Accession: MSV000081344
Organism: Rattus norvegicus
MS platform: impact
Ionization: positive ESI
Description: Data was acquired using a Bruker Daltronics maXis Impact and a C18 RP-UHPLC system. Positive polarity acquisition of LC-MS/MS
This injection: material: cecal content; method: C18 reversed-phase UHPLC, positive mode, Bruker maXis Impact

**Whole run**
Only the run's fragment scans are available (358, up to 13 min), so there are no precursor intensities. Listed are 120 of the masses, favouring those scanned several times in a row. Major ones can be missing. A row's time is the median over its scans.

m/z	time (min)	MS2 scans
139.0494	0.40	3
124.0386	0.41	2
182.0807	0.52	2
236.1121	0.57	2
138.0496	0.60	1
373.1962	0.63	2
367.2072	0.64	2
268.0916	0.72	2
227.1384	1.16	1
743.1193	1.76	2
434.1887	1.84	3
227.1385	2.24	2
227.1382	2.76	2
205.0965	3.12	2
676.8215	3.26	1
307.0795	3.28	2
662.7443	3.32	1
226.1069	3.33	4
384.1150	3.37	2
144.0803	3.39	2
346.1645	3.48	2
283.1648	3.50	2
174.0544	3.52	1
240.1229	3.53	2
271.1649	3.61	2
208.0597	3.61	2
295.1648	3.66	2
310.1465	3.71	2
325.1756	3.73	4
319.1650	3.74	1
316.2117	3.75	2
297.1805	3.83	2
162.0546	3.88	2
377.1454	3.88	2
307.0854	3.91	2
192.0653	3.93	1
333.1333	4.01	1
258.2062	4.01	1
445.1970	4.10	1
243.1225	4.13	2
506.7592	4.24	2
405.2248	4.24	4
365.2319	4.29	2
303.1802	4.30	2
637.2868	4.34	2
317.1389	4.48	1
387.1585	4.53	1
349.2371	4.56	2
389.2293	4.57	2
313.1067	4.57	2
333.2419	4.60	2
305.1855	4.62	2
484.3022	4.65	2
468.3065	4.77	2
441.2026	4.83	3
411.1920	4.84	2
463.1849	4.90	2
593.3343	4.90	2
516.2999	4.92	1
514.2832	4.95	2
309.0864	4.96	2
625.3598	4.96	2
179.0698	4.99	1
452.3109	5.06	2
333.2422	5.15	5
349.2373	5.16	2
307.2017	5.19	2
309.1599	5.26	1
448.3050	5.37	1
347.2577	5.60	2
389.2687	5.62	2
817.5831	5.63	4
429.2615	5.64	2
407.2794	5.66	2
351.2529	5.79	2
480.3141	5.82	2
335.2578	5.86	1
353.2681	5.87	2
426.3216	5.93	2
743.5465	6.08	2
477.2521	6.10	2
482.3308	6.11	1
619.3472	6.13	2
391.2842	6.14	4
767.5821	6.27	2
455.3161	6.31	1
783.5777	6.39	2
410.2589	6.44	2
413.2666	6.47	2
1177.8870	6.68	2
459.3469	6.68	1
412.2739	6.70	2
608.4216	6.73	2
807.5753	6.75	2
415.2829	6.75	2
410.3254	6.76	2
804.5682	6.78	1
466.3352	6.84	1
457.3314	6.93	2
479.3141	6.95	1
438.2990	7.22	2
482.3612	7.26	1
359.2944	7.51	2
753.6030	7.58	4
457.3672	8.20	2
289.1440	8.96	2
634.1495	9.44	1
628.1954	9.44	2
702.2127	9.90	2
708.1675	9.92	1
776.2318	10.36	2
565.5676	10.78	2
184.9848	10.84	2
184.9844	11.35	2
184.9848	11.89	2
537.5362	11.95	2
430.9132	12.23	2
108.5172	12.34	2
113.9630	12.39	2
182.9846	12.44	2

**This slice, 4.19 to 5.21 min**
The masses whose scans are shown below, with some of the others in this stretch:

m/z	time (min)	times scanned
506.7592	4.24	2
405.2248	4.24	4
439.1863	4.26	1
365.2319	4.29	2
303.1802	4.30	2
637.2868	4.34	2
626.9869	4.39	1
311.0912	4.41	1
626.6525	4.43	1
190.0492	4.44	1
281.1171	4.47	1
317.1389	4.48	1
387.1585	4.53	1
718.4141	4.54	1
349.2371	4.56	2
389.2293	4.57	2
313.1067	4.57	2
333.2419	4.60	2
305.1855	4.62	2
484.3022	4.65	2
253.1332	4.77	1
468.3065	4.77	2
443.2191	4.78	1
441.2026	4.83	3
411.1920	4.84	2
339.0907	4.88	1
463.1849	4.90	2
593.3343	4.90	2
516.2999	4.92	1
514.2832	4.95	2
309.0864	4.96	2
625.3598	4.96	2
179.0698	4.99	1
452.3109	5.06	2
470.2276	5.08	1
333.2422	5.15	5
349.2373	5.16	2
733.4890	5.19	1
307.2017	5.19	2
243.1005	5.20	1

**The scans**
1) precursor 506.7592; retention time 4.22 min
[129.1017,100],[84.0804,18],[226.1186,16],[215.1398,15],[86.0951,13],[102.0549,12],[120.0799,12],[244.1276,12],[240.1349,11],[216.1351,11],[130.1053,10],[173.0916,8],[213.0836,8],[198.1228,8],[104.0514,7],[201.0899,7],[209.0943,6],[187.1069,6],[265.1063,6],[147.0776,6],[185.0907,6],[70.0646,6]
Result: By mass alone: 120.0799 C8H10N+, 102.0549 C4H8NO2+, 86.0951 C5H12N+, 84.0804 C5H10N+, 70.0646 C4H8N+.

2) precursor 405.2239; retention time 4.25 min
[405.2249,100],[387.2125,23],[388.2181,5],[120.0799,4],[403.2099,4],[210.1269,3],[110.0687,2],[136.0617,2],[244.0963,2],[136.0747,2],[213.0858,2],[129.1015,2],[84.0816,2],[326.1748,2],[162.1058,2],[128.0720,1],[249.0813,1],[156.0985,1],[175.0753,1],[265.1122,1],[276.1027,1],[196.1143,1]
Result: Losses from the precursor: H2O to 387.2125. By mass alone: 120.0799 C8H10N+.

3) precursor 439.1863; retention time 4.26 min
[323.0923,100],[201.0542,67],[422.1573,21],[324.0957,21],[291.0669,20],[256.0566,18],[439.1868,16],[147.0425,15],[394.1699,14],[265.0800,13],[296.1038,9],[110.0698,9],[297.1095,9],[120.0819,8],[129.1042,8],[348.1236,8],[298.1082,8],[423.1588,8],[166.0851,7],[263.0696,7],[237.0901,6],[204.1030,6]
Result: C24H27N2O6+; most likely C24H26N2O6 as [M+H]+. No structure assigned. Estimated probability 0.80.
Peak assignments:
m/z 439.1868 C24H27N2O6+ (precursor)
m/z 422.1573 C24H24NO6+ (loss of NH3)
m/z 323.0923 C22H13NO2+•
m/z 297.1095 C18H17O4+ (loss of C6H10N2O2)
m/z 265.0800 C12H13N2O5+ (loss of C12H14O)
m/z 263.0696 C17H11O3+ (loss of C7H16N2O3)
m/z 237.0901 C16H13O2+
m/z 201.0542 C12H9O3+
m/z 166.0851 C9H12NO2+
m/z 147.0425 C9H7O2+

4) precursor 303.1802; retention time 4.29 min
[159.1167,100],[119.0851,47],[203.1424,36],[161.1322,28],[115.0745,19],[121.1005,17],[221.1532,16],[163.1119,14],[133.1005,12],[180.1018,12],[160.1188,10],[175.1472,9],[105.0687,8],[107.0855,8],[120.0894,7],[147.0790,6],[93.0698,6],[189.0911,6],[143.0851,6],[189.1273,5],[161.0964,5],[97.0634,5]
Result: Tentative composition C15H27O6+. Estimated probability 0.75.
Peak assignments:
m/z 221.1532 C14H21O2+
m/z 203.1424 C14H19O+
m/z 189.1273 C13H17O+
m/z 189.0911 C12H13O2+
m/z 175.1472 C13H19+
m/z 163.1119 C11H15O+
m/z 161.1322 C12H17+
m/z 161.0964 C11H13O+
m/z 159.1167 C12H15+
m/z 147.0790 C10H11O+
m/z 143.0851 C11H11+
m/z 133.1005 C10H13+
m/z 121.1005 C9H13+ (loss of C6H14O6)
m/z 119.0851 C9H11+
m/z 115.0745 C6H11O2+ (loss of C9H16O4)
m/z 107.0855 C8H11+ (loss of C7H16O6)
m/z 105.0687 C8H9+
m/z 97.0634 C6H9O+
m/z 93.0698 C7H9+

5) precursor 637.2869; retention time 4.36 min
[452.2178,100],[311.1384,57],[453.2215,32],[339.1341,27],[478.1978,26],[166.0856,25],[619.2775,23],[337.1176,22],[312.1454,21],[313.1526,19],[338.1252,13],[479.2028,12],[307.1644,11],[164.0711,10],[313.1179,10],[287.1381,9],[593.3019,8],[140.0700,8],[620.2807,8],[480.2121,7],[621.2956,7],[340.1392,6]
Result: C33H41N4O9+; most likely C33H40N4O9 as [M+H]+. No structure assigned. Estimated probability 0.94.
Possible structures for C33H40N4O9 [M+H]+ (probability):
CC1=C(CCC(=O)O)C(=Cc2[nH]c(CC3NC(=O)C(C(O)CO)=C3C)c(C)c2CCC(=O)O)N=C1C=C1NC(=O)C(C)=C1CCO (in silico), p=0.06
Cc1c(C=O)[nH]c(Cc2[nH]c3c(c2C)C(=O)C(C(=O)O)C3c2[nH]c(CC3NC(=O)C(CO)C3C)c(C)c2CCC(=O)O)c1CCO (in silico), p=0.04
other, p=0.90
Peak assignments:
m/z 619.2775 C33H39N4O8+ (loss of H2O)
m/z 339.1341 C19H19N2O4+
m/z 337.1176 C19H17N2O4+
m/z 313.1526 C18H21N2O3+
m/z 313.1179 C17H17N2O4+
m/z 312.1454 C18H20N2O3+•
m/z 311.1384 C18H19N2O3+
m/z 307.1644 C16H23N2O4+
m/z 287.1381 C16H19N2O3+
m/z 166.0856 C9H12NO2+
m/z 140.0700 C7H10NO2+

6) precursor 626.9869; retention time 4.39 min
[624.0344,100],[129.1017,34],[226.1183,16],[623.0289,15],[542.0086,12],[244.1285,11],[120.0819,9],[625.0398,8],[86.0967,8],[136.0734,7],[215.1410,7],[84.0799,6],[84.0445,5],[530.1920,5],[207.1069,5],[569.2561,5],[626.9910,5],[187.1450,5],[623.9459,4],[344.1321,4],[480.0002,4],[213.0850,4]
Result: By mass alone: 86.0967 C5H12N+, 84.0799 C5H10N+, 84.0445 C4H6NO+.

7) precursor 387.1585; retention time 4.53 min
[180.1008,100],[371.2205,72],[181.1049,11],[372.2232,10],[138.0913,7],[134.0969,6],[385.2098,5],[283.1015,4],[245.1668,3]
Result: By mass alone: 138.0913 C8H12NO+, 134.0969 C9H12N+.

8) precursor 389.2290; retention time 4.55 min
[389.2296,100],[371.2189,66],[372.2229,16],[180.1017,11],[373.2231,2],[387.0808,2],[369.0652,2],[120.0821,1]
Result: Likely Arbaprostil, CCCCCC(C)(O)C=CC1C(O)CC(=O)C1CC=CCCCC(=O)O (C21H34O5, [M+Na]+). Estimated probability 0.75. Likely class: Fatty Acyls.
Possible structures for C21H34O5 [M+Na]+ (probability):
Arbaprostil, CCCCCC(C)(O)C=CC1C(O)CC(=O)C1CC=CCCCC(=O)O, p=0.75
other, p=0.25
Peak assignments:
m/z 389.2296 C21H34NaO5+ (precursor)
m/z 371.2189 C21H32NaO4+ (loss of H2O)

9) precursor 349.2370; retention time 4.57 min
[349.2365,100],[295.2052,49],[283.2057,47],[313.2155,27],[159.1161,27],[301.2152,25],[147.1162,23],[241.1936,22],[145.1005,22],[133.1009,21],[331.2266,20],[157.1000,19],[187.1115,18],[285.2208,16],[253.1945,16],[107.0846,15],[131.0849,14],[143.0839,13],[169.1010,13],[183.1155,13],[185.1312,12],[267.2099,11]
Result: [M+H]+ of C21H32O4; best candidate, uncertain: Alfadolone, CC12CC(=O)C3C(CCC4CC(O)CCC43C)C1CCC2C(=O)CO. Estimated probability 0.60. Likely class: Steroids and steroid derivatives.
Possible structures for C21H32O4 [M+H]+ (probability):
Alfadolone, CC12CC(=O)C3C(CCC4CC(O)CCC43C)C1CCC2C(=O)CO, p=0.60
CC(=O)C1(O)CCC2C3CCC4CC(O)CCC4(C)C3C(=O)CC21C, p=0.07
CC12CCCCC1CCC1C2C2CC3(C(O)O2)C(C(=O)CO)CCC13, p=0.05
CC12CCC(O)CC1CCC1C2C(=O)CC2(C)C1CCC(=O)C2(C)O, p=0.04
other, p=0.24
Peak assignments:
m/z 349.2365 C21H33O4+ (precursor)
m/z 331.2266 C21H31O3+ (loss of H2O)
m/z 313.2155 C21H29O2+ (loss of 2 H2O)
m/z 301.2152 C20H29O2+ (loss of CH4O2)
m/z 295.2052 C21H27O+ (loss of 3 H2O)
m/z 285.2208 C20H29O+ (loss of CH2O2 + H2O)
m/z 283.2057 C20H27O+
m/z 267.2099 C20H27+
m/z 253.1945 C19H25+
m/z 241.1936 C18H25+ (loss of C3H8O4)
m/z 187.1115 C13H15O+ (loss of C8H18O3)
m/z 185.1312 C14H17+ (loss of C7H16O4)
m/z 183.1155 C14H15+
m/z 169.1010 C13H13+
m/z 159.1161 C12H15+ (loss of C9H18O4)
m/z 157.1000 C12H13+ (loss of C9H20O4)
m/z 147.1162 C11H15+
m/z 145.1005 C11H13+
m/z 133.1009 C10H13+
m/z 131.0849 C10H11+
m/z 107.0846 C8H11+

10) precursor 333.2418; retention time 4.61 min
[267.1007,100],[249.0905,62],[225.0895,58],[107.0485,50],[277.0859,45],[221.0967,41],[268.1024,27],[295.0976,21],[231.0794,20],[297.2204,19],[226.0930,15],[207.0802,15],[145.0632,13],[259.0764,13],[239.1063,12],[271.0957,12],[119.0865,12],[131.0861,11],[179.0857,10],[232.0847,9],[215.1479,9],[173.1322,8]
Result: Tentative composition C21H33O3+. This scan alone may not settle the call. Much of the strong signal is not assigned to this ion.

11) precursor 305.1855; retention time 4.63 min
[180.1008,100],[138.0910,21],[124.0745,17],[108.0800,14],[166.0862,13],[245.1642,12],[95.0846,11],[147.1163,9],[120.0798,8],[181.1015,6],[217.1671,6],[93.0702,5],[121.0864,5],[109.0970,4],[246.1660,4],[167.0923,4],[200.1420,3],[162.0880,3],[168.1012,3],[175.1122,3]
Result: Composition C17H25N2O3+; not identified further. Estimated probability 0.98.
Peak assignments:
m/z 245.1642 C15H21N2O+ (loss of C2H4O2)
m/z 180.1008 C10H14NO2+ (loss of C7H11NO)
m/z 166.0862 C9H12NO2+ (loss of C8H13NO)
m/z 147.1163 C11H15+ (loss of C6H10N2O3)
m/z 138.0910 C8H12NO+ (loss of C9H13NO2)
m/z 124.0745 C7H10NO+ (loss of C10H15NO2)
m/z 121.0864 C5H13O3+ (loss of C12H12N2)
m/z 120.0798 C8H10N+ (loss of C9H15NO3)
m/z 108.0800 C7H10N+ (loss of C10H15NO3)
m/z 95.0846 C7H11+
m/z 93.0702 C7H9+

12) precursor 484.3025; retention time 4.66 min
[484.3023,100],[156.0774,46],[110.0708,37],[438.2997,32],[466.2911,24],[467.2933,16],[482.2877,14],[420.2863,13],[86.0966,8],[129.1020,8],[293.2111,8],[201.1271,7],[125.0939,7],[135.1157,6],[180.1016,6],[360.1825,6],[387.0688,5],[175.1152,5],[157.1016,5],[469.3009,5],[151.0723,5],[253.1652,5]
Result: Losses from the precursor: H2O to 466.2911, CH2O2 + H2O to 420.2863. By mass alone: 135.1157 C10H15+, 129.1020 C6H13N2O+, 86.0966 C5H12N+.

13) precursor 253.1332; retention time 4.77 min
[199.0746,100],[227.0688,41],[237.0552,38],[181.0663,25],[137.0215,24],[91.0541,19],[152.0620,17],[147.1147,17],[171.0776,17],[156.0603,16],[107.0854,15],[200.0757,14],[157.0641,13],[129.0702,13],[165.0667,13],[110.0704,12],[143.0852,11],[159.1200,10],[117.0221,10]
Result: By mass alone: 143.0852 C11H11+, 129.0702 C10H9+, 107.0854 C8H11+, 91.0541 C7H7+.

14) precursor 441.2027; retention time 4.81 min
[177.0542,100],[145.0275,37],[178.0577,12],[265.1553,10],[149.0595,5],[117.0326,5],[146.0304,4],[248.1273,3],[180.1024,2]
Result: Formula C24H28N2O6, ion [M+H]+. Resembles Diferuloyl putrescine (COc1cc(C=CC(=O)NCCCCNC(=O)C=Cc2ccc(O)c(OC)c2)ccc1O) but not peak for peak; possibly an isomer.
Peak assignments:
m/z 248.1273 C14H18NO3+ (loss of C10H11NO3)
m/z 177.0542 C10H9O3+
m/z 149.0595 C9H9O2+
m/z 145.0275 C9H5O2+
m/z 117.0326 C8H5O+

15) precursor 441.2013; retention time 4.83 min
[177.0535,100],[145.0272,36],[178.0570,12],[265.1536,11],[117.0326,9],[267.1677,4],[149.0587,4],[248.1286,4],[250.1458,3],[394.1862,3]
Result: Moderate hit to Diferuloyl putrescine, COc1cc(C=CC(=O)NCCCCNC(=O)C=Cc2ccc(O)c(OC)c2)ccc1O; C24H28N2O6 as [M+H]+. The formula is firmer than the structure. Belongs to Benzenoids / Phenols.
Peak assignments:
m/z 267.1677 C14H23N2O3+ (loss of C10H6O3)
m/z 265.1536 C14H21N2O3+ (loss of C10H8O3)
m/z 248.1286 C14H18NO3+ (loss of C10H11NO3)
m/z 177.0535 C10H9O3+
m/z 149.0587 C9H9O2+
m/z 145.0272 C9H5O2+
m/z 117.0326 C8H5O+

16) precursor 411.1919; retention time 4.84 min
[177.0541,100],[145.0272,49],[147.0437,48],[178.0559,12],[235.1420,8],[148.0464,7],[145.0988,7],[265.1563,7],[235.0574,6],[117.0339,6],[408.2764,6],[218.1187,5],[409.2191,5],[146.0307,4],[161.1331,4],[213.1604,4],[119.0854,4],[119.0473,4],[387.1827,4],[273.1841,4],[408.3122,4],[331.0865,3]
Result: [M+H]+ of C23H26N2O5; best candidate, uncertain: COc1cc(C=CC(=O)NCCCCNC(=O)C=Cc2ccc(O)cc2)ccc1O. Estimated probability 0.70.
Possible structures for C23H26N2O5 [M+H]+ (probability):
COc1cc(C=CC(=O)NCCCCNC(=O)C=Cc2ccc(O)cc2)ccc1O, p=0.70
Coumaroyl feruloylputrescine, COc1cc(C=CC(=O)N(CCCCN)C(=O)C=Cc2ccc(O)cc2)ccc1O, p=0.04
other, p=0.26
Peak assignments:
m/z 265.1563 C19H21O+ (loss of C4H6N2O4)
m/z 235.1420 C13H19N2O2+ (loss of C10H8O3)
m/z 177.0541 C10H9O3+
m/z 147.0437 C9H7O2+
m/z 145.0272 C9H5O2+
m/z 117.0339 C8H5O+

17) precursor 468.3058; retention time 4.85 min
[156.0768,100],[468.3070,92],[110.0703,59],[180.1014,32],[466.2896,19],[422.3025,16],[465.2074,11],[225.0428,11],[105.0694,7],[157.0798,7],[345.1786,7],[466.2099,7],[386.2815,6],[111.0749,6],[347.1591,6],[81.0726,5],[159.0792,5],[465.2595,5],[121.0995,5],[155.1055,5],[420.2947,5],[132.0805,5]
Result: Tentative composition C24H42N3O6+. Estimated probability 0.64.
Peak assignments:
m/z 468.3070 C24H42N3O6+ (precursor)
m/z 180.1014 C10H14NO2+
m/z 159.0792 C11H11O+
m/z 156.0768 C6H10N3O2+
m/z 155.1055 C9H15O2+
m/z 132.0805 C9H10N+
m/z 110.0703 C5H8N3+
m/z 105.0694 C8H9+

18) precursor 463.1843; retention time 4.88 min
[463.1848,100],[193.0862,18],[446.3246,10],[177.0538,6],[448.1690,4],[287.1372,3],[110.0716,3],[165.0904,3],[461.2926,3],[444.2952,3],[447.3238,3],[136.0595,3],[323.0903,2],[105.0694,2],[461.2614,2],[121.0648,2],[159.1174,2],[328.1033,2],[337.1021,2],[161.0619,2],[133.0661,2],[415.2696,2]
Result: Comes out with scan 14, and the two masses fit one molecule, C24H28N2O6, as [M+H]+ there and [M+Na]+ here. Likely Diferuloyl putrescine, COc1cc(C=CC(=O)NCCCCNC(=O)C=Cc2ccc(O)c(OC)c2)ccc1O (C24H28N2O6, [M+Na]+). Estimated probability 0.74. Likely class: Cinnamic acids and derivatives. This ion alone may not settle the call.
Peak assignments:
m/z 337.1021 C18H18NaO5+ (loss of C6H10N2O)
m/z 323.0903 C19H15O5+ (loss of C5H13N2NaO)
m/z 193.0862 C11H13O3+
m/z 177.0538 C10H9O3+ feruloyl acylium
m/z 165.0904 C10H13O2+
m/z 136.0595 C4H10NO4+
m/z 121.0648 C8H9O+
m/z 105.0694 C8H9+

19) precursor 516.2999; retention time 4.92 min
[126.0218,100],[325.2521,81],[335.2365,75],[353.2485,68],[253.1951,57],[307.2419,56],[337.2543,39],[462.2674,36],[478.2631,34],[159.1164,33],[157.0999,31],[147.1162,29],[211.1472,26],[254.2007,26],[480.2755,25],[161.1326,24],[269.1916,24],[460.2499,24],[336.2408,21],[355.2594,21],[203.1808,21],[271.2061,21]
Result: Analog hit: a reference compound | CC(C=CC(=O)NCCS(=O)(=O)O)C1CCC2C3C(O)C(O)C4CC(O)CCC4(C)C3CCC12C | [M+H]+ | delta +2.0157 | +H2. Formula C26H45NO7S, [M+H]+. Reads as two more hydrogens (a reduced form). The formula is firmer than the structure.
Peak assignments:
m/z 480.2755 C26H42NO5S+ (loss of 2 H2O)
m/z 462.2674 C26H40NO4S+ (loss of 3 H2O)
m/z 355.2594 C24H35O2+
m/z 353.2485 C21H37O2S+ (loss of C5H9NO5)
m/z 337.2543 C21H37OS+ (loss of C5H9NO6)
m/z 335.2365 C24H31O+
m/z 325.2521 C23H33O+
m/z 307.2419 C23H31+
m/z 269.1916 C16H29OS+
m/z 253.1951 C19H25+
m/z 211.1472 C16H19+
m/z 203.1808 C12H27S+
m/z 161.1326 C12H17+
m/z 159.1164 C12H15+
m/z 157.0999 C12H13+
m/z 147.1162 C11H15+
m/z 126.0218 C2H8NO3S+

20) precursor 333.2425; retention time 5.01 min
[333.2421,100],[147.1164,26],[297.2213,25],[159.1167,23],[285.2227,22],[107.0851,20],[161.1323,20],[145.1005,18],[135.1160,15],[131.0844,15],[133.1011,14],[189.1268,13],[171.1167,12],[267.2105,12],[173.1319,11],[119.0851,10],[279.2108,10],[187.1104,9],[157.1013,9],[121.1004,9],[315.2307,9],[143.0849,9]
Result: Tentative: Alfaxalone (C21H32O3, [M+H]+), C1CC2CC(O)CCC2(C)C2C(=O)CC3(C)C(C(C)=O)CCC3C12, or a close isomer. Class: Steroids and steroid derivatives.
Peak assignments:
m/z 333.2421 C21H33O3+ (precursor)
m/z 297.2213 C21H29O+ (loss of 2 H2O)
m/z 189.1268 C13H17O+ (loss of C8H16O2)
m/z 187.1104 C13H15O+ (loss of C8H18O2)
m/z 173.1319 C13H17+ (loss of C8H16O3)
m/z 171.1167 C13H15+ (loss of C8H18O3)
m/z 159.1167 C12H15+ (loss of C9H18O3)
m/z 157.1013 C12H13+ (loss of C9H20O3)
m/z 147.1164 C11H15+ (loss of C10H18O3)
m/z 145.1005 C11H13+ (loss of C10H20O3)
m/z 143.0849 C11H11+ (loss of C10H22O3)
m/z 135.1160 C10H15+ (loss of C11H18O3)
m/z 133.1011 C10H13+
m/z 131.0844 C10H11+
m/z 121.1004 C9H13+
m/z 119.0851 C9H11+
m/z 107.0851 C8H11+

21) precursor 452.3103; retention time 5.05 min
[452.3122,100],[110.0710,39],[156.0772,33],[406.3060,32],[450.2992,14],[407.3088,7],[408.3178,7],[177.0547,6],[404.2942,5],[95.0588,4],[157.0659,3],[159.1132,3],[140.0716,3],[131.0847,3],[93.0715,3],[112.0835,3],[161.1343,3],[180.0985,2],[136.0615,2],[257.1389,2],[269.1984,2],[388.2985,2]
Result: C24H42N3O5+; most likely C24H41N3O5 as [M+H]+. No structure assigned. Estimated probability 0.91. Likely class: Carboxylic acids and derivatives.
Possible structures for C24H41N3O5 [M+H]+ (probability):
O=C(O)CCCCCCCCCCCCCCCCC(=O)NC(Cc1cnc[nH]1)C(=O)O (in silico), p=0.12
O=C(CCCCCCCC1OC1CCCCCCCCO)NC(Cc1cnc[nH]1)C(=O)O (in silico), p=0.04
other, p=0.84
Peak assignments:
m/z 452.3122 C24H42N3O5+ (precursor)
m/z 408.3178 C23H42N3O3+ (loss of CO2)
m/z 406.3060 C23H40N3O3+ (loss of CH2O2)
m/z 257.1389 C13H21O5+ (loss of C11H21N3)
m/z 177.0547 C10H9O3+
m/z 131.0847 C10H11+
m/z 110.0710 C5H8N3+

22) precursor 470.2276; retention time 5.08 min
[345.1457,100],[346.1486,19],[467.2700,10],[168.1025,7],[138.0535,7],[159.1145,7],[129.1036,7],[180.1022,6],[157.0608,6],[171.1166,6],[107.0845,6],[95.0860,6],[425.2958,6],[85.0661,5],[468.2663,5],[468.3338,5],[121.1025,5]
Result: By mass alone: 171.1166 C13H15+, 107.0845 C8H11+, 95.0860 C7H11+.

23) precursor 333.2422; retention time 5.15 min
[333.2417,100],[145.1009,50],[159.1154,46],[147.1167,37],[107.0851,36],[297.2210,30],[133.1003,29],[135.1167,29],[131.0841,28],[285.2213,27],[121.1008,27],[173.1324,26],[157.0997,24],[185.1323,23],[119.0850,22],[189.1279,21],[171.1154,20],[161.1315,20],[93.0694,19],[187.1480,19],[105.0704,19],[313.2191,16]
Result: Level 3: C21H32O3 | [M+H]+ | Alfaxalone or isomer | C12(C)CC(=O)C3C(CCC4CC(O)CCC43C)C1CCC2C(C)=O. Class: Steroids and steroid derivatives.
Peak assignments:
m/z 333.2417 C21H33O3+ (precursor)
m/z 297.2210 C21H29O+ (loss of 2 H2O)
m/z 185.1323 C14H17+ (loss of C7H16O3)
m/z 173.1324 C13H17+ (loss of C8H16O3)
m/z 171.1154 C13H15+ (loss of C8H18O3)
m/z 159.1154 C12H15+ (loss of C9H18O3)
m/z 157.0997 C12H13+ (loss of C9H20O3)
m/z 147.1167 C11H15+ (loss of C10H18O3)
m/z 145.1009 C11H13+ (loss of C10H20O3)
m/z 135.1167 C10H15+ (loss of C11H18O3)
m/z 133.1003 C10H13+
m/z 131.0841 C10H11+
m/z 121.1008 C9H13+
m/z 119.0850 C9H11+
m/z 107.0851 C8H11+
m/z 105.0704 C8H9+

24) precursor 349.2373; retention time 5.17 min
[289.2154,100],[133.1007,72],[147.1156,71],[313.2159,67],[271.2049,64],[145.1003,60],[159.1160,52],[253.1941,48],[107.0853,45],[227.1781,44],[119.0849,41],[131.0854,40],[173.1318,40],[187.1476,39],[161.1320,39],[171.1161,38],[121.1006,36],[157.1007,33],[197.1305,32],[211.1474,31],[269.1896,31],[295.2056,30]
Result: Composition C21H33O4+; not identified further. Estimated probability 1.00.
Peak assignments:
m/z 313.2159 C21H29O2+ (loss of 2 H2O)
m/z 295.2056 C21H27O+ (loss of 3 H2O)
m/z 289.2154 C19H29O2+ (loss of C2H4O2)
m/z 271.2049 C19H27O+ (loss of C2H6O3)
m/z 269.1896 C19H25O+
m/z 253.1941 C19H25+
m/z 227.1781 C17H23+ (loss of C4H10O4)
m/z 187.1476 C14H19+ (loss of C7H14O4)
m/z 173.1318 C13H17+ (loss of C8H16O4)
m/z 171.1161 C13H15+ (loss of C8H18O4)
m/z 161.1320 C12H17+ (loss of C9H16O4)
m/z 159.1160 C12H15+ (loss of C9H18O4)
m/z 157.1007 C12H13+ (loss of C9H20O4)
m/z 147.1156 C11H15+
m/z 145.1003 C11H13+
m/z 133.1007 C10H13+
m/z 131.0854 C10H11+
m/z 121.1006 C9H13+
m/z 119.0849 C9H11+
m/z 107.0853 C8H11+

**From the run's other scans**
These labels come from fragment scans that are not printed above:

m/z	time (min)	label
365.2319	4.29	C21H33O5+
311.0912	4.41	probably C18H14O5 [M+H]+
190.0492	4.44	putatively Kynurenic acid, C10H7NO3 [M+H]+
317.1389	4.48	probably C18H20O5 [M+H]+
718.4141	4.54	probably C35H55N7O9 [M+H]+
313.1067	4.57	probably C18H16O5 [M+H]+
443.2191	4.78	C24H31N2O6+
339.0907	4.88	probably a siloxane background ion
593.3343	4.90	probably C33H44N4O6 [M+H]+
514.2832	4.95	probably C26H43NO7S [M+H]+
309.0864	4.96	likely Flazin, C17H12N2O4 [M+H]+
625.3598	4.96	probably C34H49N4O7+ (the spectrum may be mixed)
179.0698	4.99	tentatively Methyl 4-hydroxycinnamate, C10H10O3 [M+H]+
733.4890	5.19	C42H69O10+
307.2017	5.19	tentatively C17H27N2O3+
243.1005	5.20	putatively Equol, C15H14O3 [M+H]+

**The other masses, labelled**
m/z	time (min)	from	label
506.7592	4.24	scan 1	unknown
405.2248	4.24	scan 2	unknown
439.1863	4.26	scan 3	probably C24H26N2O6 [M+H]+
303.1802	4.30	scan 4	tentatively C15H27O6+
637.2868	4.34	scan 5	probably C33H40N4O9 [M+H]+
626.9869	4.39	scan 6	unknown
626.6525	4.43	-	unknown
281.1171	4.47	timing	probably [M+H-2H2O]+ of the molecule that gives 317.1389 (C18H20O5)
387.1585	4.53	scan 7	unknown
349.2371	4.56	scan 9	tentatively Alfadolone, C21H32O4 [M+H]+
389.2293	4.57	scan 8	likely Arbaprostil, C21H34O5 [M+Na]+
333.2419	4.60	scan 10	tentatively C21H33O3+ (the spectrum may be mixed)
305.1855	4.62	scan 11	C17H25N2O3+
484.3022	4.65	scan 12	unknown
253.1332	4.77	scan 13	unknown
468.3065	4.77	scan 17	tentatively C24H42N3O6+
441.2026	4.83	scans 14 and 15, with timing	probably [M+H]+ of the molecule that gives 463.1849 (likely Diferuloyl putrescine)
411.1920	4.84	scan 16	tentatively COc1cc(C=CC(=O)NCCCCNC(=O)C=Cc2ccc(O)cc2)ccc1O, C23H26N2O5 [M+H]+
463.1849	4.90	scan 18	likely Diferuloyl putrescine, C24H28N2O6 [M+Na]+
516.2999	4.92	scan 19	probably C26H45NO7S [M+H]+
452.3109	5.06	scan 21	probably C24H41N3O5 [M+H]+
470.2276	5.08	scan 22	unknown
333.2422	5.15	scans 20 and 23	tentatively Alfaxalone or an isomer, C21H32O3 [M+H]+
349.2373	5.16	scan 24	C21H33O4+

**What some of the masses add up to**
- At 4.48 min, 2 masses probably come from one molecule, C18H20O5: 317.1389 [M+H]+ and 281.1171 [M+H-2H2O]+.
- At 4.90 min, 2 masses probably come from one molecule, likely Diferuloyl putrescine (C24H28N2O6): 463.1849 [M+Na]+ and 441.2026 [M+H]+.